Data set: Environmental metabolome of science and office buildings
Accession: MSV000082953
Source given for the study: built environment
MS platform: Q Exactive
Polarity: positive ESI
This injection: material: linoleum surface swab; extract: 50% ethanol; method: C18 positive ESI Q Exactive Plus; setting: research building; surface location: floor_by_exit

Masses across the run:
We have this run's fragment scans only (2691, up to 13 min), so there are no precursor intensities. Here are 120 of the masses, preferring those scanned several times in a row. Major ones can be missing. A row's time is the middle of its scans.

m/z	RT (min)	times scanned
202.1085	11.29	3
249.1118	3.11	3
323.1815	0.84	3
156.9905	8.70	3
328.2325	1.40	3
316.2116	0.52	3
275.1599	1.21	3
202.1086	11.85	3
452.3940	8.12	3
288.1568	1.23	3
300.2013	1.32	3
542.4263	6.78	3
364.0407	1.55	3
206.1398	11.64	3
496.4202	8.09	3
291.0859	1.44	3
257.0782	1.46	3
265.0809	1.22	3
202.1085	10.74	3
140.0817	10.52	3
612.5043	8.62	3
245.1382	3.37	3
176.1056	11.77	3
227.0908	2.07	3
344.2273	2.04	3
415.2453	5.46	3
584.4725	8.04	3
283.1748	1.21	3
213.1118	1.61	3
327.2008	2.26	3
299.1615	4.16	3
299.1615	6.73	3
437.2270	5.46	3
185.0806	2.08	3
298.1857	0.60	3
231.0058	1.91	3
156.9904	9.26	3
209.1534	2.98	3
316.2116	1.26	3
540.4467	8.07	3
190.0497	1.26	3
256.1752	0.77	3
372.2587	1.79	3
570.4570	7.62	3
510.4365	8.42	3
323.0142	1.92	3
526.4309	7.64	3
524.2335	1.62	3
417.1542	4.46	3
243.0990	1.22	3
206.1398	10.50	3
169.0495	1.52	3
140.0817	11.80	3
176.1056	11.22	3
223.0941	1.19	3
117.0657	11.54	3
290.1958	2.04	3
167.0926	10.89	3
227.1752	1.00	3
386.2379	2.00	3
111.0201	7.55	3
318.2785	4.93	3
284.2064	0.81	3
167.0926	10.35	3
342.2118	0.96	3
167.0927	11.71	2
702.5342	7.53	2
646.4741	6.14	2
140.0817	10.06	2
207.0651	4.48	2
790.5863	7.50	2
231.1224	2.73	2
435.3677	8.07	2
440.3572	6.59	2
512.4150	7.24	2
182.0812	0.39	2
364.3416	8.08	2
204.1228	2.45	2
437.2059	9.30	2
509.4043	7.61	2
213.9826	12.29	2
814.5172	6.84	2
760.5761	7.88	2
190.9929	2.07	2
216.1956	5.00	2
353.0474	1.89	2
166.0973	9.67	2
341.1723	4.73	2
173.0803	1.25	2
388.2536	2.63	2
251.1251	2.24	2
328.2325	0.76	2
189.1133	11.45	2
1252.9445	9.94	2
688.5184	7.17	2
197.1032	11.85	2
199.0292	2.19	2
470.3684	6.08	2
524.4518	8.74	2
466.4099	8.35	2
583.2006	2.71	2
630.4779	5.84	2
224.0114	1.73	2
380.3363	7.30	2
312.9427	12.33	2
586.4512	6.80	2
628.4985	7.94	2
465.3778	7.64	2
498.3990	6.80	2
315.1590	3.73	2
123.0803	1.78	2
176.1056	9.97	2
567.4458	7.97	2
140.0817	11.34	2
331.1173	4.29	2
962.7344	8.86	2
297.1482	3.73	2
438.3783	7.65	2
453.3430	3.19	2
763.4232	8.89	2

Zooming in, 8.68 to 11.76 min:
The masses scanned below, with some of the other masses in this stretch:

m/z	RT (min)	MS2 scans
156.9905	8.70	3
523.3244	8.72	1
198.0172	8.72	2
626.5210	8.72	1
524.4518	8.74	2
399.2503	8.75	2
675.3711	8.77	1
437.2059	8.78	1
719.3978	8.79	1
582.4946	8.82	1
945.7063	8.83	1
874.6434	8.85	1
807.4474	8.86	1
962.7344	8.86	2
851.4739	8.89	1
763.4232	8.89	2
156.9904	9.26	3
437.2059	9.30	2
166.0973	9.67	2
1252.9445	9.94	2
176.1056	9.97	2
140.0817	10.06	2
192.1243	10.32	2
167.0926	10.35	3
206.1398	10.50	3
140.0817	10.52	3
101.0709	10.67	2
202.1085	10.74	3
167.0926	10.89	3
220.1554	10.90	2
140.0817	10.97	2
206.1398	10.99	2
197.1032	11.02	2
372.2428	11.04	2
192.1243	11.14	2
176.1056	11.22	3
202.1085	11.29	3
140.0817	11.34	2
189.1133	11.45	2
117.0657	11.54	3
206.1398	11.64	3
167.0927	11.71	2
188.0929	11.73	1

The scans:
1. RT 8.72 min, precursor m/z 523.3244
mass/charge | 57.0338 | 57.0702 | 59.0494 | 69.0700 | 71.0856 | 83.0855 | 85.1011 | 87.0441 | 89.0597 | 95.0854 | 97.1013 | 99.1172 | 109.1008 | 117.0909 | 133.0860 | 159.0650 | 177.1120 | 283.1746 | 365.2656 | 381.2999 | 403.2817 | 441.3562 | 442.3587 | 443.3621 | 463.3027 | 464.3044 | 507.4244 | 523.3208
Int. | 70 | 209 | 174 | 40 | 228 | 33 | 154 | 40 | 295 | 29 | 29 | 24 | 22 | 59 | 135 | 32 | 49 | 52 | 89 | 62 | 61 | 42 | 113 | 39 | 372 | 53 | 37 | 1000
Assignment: Best ion formula, uncertain: C27H48NaO8+. This scan alone may not settle the call. (p = 0.74).
Annotated peaks: 523.3208 C27H48NaO8+ precursor | 463.3027 C25H44NaO6+ (C2H4O2 lost) | 403.2817 C23H40NaO4+ | 381.2999 C23H41O4+ | 365.2656 C20H38NaO4+ | 283.1746 C12H27O7+ | 159.0650 C7H11O4+ | 117.0909 C6H13O2+ | 109.1008 C8H13+ | 99.1172 C7H15+ | 97.1013 C7H13+ | 95.0854 C7H11+ | 87.0441 C4H7O2+ | 85.1011 C6H13+ | 83.0855 C6H11+ | 71.0856 C5H11+ | 69.0700 C5H9+ | 59.0494 C3H7O+ | 57.0702 C4H9+ | 57.0338 C3H5O+
Candidates for C27H48O8 [M+Na]+, with the chance of each: 2,3-diacetyloxypropyl 12-acetyloxyoctadecanoate, CCCCCCC(CCCCCCCCCCC(=O)OCC(COC(C)=O)OC(C)=O)OC(C)=O: 7% | CCCCCCCC(CCCCCCCCCC(=O)OCC(COC(C)=O)OC(C)=O)OC(C)=O: 3% | not listed: 90%

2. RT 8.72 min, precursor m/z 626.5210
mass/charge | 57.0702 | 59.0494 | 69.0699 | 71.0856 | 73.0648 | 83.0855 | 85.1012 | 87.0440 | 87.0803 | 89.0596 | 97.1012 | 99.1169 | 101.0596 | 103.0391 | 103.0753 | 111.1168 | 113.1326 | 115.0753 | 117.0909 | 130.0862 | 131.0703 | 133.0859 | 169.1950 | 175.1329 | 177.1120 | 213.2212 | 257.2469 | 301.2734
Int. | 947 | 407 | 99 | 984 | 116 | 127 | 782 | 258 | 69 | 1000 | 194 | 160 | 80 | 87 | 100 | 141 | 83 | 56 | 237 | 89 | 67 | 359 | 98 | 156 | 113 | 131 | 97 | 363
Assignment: Tentatively CCCCCCCCCCCCCCOCC(C)OCC(C)OCC(C)OCCOCCOCCOCCOCCO or a related isomer (C33H68O9, [M+NH4]+). (p = 0.51). Class: Organooxygen compounds.
Annotated peaks: 301.2734 C18H37O3+ | 257.2469 C16H33O2+ | 213.2212 C14H29O+ | 175.1329 C9H19O3+ | 169.1950 C12H25+ | 131.0703 C6H11O3+ | 117.0909 C6H13O2+ | 115.0753 C6H11O2+ | 113.1326 C8H17+ | 111.1168 C8H15+ | 103.0753 C5H11O2+ | 103.0391 C4H7O3+ | 101.0596 C5H9O2+ | 99.1169 C7H15+ | 97.1012 C7H13+ | 87.0803 C5H11O+ | 87.0440 C4H7O2+ | 85.1012 C6H13+ | 83.0855 C6H11+ | 73.0648 C4H9O+ | 71.0856 C5H11+ | 69.0699 C5H9+ | 59.0494 C3H7O+ | 57.0702 C4H9+

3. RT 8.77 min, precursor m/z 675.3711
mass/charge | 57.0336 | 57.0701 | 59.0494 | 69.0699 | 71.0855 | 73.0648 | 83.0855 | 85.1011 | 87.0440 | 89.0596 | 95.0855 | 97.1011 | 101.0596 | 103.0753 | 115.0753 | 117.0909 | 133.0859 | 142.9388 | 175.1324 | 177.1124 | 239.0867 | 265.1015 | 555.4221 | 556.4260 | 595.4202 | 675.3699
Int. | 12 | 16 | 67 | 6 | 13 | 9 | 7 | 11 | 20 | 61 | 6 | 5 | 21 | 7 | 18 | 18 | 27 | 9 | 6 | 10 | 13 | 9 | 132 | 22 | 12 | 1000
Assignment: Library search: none. No formula scored well. Low-mass fragments fit 117.0909 C6H13O2+, 115.0753 C6H11O2+, 103.0753 C5H11O2+, 101.0596 C5H9O2+, 89.0596 C4H9O2+, 87.0440 C4H7O2+, 85.1011 C6H13+, 73.0648 C4H9O+, 71.0855 C5H11+, 59.0494 C3H7O+, 57.0701 C4H9+, 57.0336 C3H5O+. Possible markers: 89.0596 (polyethylene glycol unit).

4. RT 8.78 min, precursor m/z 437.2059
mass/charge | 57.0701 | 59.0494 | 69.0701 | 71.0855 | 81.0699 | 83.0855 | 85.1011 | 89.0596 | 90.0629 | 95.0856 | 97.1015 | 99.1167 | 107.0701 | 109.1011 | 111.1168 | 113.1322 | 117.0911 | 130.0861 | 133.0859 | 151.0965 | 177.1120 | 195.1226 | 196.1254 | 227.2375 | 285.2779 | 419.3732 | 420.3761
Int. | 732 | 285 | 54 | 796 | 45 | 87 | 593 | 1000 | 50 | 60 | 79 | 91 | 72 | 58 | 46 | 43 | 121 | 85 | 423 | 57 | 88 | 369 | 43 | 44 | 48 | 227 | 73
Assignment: Best ion formula, uncertain: C18H39KO7P+. Another ion of the same compound would help confirm this. (p = 0.53).
Annotated peaks: 227.2375 C15H31O+ | 177.1120 C8H17O4+ | 151.0965 C6H15O4+ | 117.0911 C6H13O2+ | 113.1322 C8H17+ | 111.1168 C8H15+ | 109.1011 C8H13+ | 107.0701 C4H11O3+ | 99.1167 C7H15+ | 97.1015 C7H13+ | 95.0856 C7H11+ | 89.0596 C4H9O2+ | 85.1011 C6H13+ | 83.0855 C6H11+ | 81.0699 C6H9+ | 71.0855 C5H11+ | 69.0701 C5H9+ | 59.0494 C3H7O+ | 57.0701 C4H9+

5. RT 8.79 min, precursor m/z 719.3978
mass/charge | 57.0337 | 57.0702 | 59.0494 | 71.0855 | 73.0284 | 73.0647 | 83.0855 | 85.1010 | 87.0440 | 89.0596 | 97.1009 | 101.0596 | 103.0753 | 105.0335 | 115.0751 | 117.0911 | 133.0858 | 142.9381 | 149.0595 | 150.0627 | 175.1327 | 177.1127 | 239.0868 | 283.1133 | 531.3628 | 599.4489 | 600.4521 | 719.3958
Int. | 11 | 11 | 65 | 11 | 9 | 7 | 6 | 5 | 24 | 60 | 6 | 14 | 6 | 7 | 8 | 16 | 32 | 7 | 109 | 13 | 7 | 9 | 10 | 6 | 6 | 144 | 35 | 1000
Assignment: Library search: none. No formula scored well. Low-mass fragments fit 117.0911 C6H13O2+, 115.0751 C6H11O2+, 101.0596 C5H9O2+, 89.0596 C4H9O2+, 87.0440 C4H7O2+, 73.0284 C3H5O2+, 71.0855 C5H11+, 59.0494 C3H7O+, 57.0702 C4H9+, 57.0337 C3H5O+. Possible markers: 89.0596 (polyethylene glycol unit).

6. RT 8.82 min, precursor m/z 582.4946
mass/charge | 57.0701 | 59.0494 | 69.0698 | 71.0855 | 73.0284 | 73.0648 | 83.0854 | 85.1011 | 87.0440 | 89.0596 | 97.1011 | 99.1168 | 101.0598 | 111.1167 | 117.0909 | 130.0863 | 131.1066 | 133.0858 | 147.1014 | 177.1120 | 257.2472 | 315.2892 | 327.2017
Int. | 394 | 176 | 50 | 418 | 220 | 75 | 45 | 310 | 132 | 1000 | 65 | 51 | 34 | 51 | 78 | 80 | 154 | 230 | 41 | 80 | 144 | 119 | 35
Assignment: C31H68NO8+; most likely C31H64O8 as [M+NH4]+. No structure assigned. (p = 0.98). Class: Organooxygen compounds.
Annotated peaks: 315.2892 C19H39O3+ | 257.2472 C16H33O2+ | 147.1014 C7H15O3+ | 131.1066 C7H15O2+ | 117.0909 C6H13O2+ | 111.1167 C8H15+ | 99.1168 C7H15+ | 97.1011 C7H13+ | 87.0440 C4H7O2+ | 85.1011 C6H13+ | 83.0854 C6H11+ | 73.0648 C4H9O+ | 73.0284 C3H5O2+ | 71.0855 C5H11+ | 69.0698 C5H9+ | 59.0494 C3H7O+ | 57.0701 C4H9+
Candidates for C31H64O8 [M+NH4]+, with the chance of each: CCCCCCCCCCCCOCC(C)OCC(C)OCC(C)OCC(C)OCC(C)OCCOCCO: 9% | CCCCCCCCCCCCCOCC(C)OCC(C)OCC(C)OCC(C)OCCOCCOCCO: 4% | not listed: 87%

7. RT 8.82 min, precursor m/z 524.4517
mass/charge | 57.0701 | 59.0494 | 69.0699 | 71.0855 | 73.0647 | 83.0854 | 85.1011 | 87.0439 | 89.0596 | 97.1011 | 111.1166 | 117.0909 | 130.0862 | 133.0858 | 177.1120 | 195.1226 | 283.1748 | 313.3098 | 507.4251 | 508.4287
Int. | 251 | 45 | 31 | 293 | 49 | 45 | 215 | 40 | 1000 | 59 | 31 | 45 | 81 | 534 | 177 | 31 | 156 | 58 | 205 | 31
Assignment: Tentatively CCCCCCCCCCCCCCCCOCCOCCOCCOCCOCCOCCO or a related isomer (C28H58O7, [M+NH4]+). (p = 0.55). Class: Organooxygen compounds.
Annotated peaks: 507.4251 C28H59O7+ (NH3 lost) | 283.1748 C12H27O7+ | 117.0909 C6H13O2+ | 97.1011 C7H13+ | 85.1011 C6H13+ | 83.0854 C6H11+ | 73.0647 C4H9O+ | 71.0855 C5H11+ | 59.0494 C3H7O+ | 57.0701 C4H9+

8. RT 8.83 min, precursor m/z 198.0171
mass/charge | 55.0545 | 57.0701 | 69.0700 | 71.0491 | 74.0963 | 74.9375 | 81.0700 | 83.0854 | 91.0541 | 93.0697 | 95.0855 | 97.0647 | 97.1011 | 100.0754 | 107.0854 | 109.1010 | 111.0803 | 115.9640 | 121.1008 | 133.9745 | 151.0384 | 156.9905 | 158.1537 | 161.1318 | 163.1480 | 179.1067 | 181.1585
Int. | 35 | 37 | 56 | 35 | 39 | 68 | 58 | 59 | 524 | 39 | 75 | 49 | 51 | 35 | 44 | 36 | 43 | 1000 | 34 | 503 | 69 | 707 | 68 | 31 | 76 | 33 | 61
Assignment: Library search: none. No formula scored well.

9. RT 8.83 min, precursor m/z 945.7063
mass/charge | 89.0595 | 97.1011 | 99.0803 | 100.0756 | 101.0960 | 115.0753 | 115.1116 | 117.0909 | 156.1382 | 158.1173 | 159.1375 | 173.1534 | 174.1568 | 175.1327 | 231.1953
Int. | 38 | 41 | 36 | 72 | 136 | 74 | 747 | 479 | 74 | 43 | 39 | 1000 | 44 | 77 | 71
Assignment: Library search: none. No formula scored well. Low-mass fragments fit 173.1534 C10H21O2+, 156.1382 C9H18NO+, 117.0909 C6H13O2+, 115.1116 C7H15O+, 115.0753 C6H11O2+, 101.0960 C6H13O+, 100.0756 C5H10NO+.

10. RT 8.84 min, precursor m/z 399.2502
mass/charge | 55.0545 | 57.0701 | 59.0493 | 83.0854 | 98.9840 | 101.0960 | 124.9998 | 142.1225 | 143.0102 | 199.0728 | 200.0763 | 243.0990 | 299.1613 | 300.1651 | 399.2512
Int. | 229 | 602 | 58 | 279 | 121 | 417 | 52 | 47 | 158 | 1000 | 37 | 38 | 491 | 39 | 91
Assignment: Likely Tri(butoxyethyl)phosphate, CCCCOCCOP(=O)(OCCOCCCC)OCCOCCCC (C18H39O7P, [M+H]+). (p = 0.80). Class: Organic phosphoric acids and derivatives.
Annotated peaks: 399.2512 C18H40O7P+ precursor | 299.1613 C12H28O6P+ from *OP(=O)(OCCOCCCC)OCCOCCCC | 199.0728 C6H16O5P+ | 143.0102 C2H8O5P+ | 124.9998 C2H6O4P+ | 101.0960 C6H13O+ from *CCOCCCC | 98.9840 H4O4P+ | 83.0854 C6H11+ | 59.0493 C3H7O+ | 57.0701 C4H9+ from *CCCC | 55.0545 C4H7+
Candidates for C18H39O7P [M+H]+, with the chance of each: Tri(butoxyethyl)phosphate, CCCCOCCOP(=O)(OCCOCCCC)OCCOCCCC: 80% | not listed: 20%

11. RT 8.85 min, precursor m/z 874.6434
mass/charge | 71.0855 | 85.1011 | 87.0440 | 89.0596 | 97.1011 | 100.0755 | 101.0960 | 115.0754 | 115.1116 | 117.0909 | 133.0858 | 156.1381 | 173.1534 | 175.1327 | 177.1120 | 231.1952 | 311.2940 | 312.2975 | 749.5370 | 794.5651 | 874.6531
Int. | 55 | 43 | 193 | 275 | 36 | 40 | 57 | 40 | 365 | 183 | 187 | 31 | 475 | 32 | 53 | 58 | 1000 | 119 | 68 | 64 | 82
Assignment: Best ion formula, uncertain: C44H92NO15+. (p = 0.67).
Annotated peaks: 874.6531 C44H92NO15+ precursor | 311.2940 C20H39O2+ | 231.1952 C13H27O3+ | 177.1120 C8H17O4+ | 173.1534 C10H21O2+ | 117.0909 C6H13O2+ | 115.1116 C7H15O+ | 101.0960 C6H13O+ | 89.0596 C4H9O2+ | 87.0440 C4H7O2+ | 85.1011 C6H13+ | 71.0855 C5H11+
Candidates for C44H88O15 [M+NH4]+, with the chance of each: CCCCCCCCCCCCCCCCCC(=O)OCCOCCOCCOCCOCCOCCOCCOCCOCCOCCOCCOCCOCCO (in silico): 20% | not listed: 80%

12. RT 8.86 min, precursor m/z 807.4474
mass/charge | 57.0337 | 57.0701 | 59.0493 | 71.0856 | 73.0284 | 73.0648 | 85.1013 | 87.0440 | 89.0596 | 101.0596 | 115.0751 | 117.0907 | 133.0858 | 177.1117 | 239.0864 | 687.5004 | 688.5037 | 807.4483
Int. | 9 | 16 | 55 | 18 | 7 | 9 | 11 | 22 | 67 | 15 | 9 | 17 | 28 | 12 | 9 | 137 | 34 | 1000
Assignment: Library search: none. No formula scored well. Low-mass fragments fit 117.0907 C6H13O2+, 115.0751 C6H11O2+, 101.0596 C5H9O2+, 89.0596 C4H9O2+, 87.0440 C4H7O2+, 85.1013 C6H13+, 73.0648 C4H9O+, 73.0284 C3H5O2+, 71.0856 C5H11+, 59.0493 C3H7O+, 57.0701 C4H9+, 57.0337 C3H5O+. Possible markers: 89.0596 (polyethylene glycol unit).

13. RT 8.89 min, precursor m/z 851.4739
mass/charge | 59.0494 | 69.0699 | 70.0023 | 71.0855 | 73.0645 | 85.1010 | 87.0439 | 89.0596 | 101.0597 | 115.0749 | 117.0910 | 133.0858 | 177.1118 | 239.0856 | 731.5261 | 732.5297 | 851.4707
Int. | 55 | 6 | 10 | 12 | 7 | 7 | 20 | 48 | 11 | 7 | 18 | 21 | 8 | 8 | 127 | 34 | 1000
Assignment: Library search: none. No formula scored well. Low-mass fragments fit 117.0910 C6H13O2+, 115.0749 C6H11O2+, 101.0597 C5H9O2+, 89.0596 C4H9O2+, 87.0439 C4H7O2+, 85.1010 C6H13+, 73.0645 C4H9O+, 71.0855 C5H11+, 59.0494 C3H7O+. Possible markers: 89.0596 (polyethylene glycol unit).

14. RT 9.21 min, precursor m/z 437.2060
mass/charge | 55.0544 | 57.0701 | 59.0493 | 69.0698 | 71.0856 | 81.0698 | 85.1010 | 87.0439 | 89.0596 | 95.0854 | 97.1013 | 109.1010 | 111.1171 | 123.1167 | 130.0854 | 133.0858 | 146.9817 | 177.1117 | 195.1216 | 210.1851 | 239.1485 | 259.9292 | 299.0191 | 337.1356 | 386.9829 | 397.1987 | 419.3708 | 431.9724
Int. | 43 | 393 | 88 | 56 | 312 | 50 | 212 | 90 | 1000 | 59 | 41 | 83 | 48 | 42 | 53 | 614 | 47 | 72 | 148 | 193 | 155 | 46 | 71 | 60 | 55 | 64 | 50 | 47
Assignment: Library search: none. Candidate ion formulas, none certain: C17H33N4O7S+, score 0.30. Low-mass fragments fit 109.1010 C8H13+, 95.0854 C7H11+, 89.0596 C4H9O2+, 87.0439 C4H7O2+, 85.1010 C6H13+, 81.0698 C6H9+, 71.0856 C5H11+, 69.0698 C5H9+, 59.0493 C3H7O+, 57.0701 C4H9+. Possible markers: 89.0596 (polyethylene glycol unit).

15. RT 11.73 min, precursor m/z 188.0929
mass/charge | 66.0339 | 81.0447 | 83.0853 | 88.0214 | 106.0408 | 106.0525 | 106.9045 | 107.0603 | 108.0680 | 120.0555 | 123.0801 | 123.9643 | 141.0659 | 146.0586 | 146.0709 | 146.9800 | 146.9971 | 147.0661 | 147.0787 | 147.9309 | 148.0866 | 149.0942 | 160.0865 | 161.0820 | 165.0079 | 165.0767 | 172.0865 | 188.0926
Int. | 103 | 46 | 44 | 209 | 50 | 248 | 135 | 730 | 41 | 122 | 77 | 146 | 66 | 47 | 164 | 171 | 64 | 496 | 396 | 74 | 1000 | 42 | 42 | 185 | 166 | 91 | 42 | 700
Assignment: Best ion formula, uncertain: C9H10N5+. (p = 0.63).
Annotated peaks: 188.0926 C9H10N5+ precursor | 161.0820 C8H9N4+ (HCN lost) | 148.0866 C8H10N3+ (CN2 lost) | 147.0787 C8H9N3+• | 147.0661 C7H7N4+ (C2H3N lost) | 146.0709 C8H8N3+ (CH2N2 lost) | 120.0555 C6H6N3+ (C3H4N2 lost) | 107.0603 C6H7N2+ (C3H3N3 lost) | 106.0525 C6H6N2+• | 106.0408 C5H4N3+ (C4H6N2 lost) | 81.0447 C4H5N2+ | 66.0339 C4H4N+

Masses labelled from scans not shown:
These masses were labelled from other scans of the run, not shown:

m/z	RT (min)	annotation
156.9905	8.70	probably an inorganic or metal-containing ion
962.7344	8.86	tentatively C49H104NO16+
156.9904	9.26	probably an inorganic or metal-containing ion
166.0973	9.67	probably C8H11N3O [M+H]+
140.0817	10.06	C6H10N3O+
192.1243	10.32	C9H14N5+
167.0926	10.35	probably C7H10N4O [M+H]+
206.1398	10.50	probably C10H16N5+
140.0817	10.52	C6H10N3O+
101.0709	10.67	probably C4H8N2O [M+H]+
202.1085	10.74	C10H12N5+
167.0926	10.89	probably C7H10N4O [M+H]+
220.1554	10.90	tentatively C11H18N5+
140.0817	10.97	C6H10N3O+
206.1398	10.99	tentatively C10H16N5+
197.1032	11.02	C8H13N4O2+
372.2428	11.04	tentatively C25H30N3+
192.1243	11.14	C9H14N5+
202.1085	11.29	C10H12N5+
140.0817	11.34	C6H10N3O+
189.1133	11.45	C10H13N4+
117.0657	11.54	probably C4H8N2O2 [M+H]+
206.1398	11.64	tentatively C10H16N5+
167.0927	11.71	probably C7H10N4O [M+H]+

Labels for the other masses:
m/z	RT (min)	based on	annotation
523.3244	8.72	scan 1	tentatively C27H48NaO8+
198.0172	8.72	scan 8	no label
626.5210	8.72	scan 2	tentatively CCCCCCCCCCCCCCOCC(C)OCC(C)OCC(C)OCCOCCOCCOCCOCCO or an isomer, C33H68O9 [M+NH4]+, usually a lab contaminant
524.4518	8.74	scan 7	tentatively CCCCCCCCCCCCCCCCOCCOCCOCCOCCOCCOCCO or an isomer, C28H58O7 [M+NH4]+, usually a lab contaminant
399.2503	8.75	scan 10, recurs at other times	likely Tri(butoxyethyl)phosphate, C18H39O7P [M+H]+, usually a lab contaminant (perhaps background, or a peak's tail)
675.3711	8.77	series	likely an ethoxylated polymer, one of a series with steps of C2H4O
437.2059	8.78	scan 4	tentatively C18H39KO7P+
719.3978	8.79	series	likely an ethoxylated polymer, one of a series with steps of C2H4O
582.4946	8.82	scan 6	probably C31H64O8 [M+NH4]+
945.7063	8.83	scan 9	no label
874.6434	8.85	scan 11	tentatively C44H92NO15+
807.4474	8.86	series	likely an ethoxylated polymer, one of a series with steps of C2H4O
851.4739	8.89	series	likely an ethoxylated polymer, one of a series with steps of C2H4O
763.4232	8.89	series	likely an ethoxylated polymer, one of a series with steps of C2H4O
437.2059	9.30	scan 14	no label
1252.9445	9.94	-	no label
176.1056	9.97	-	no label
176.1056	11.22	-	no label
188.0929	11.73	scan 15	tentatively C9H10N5+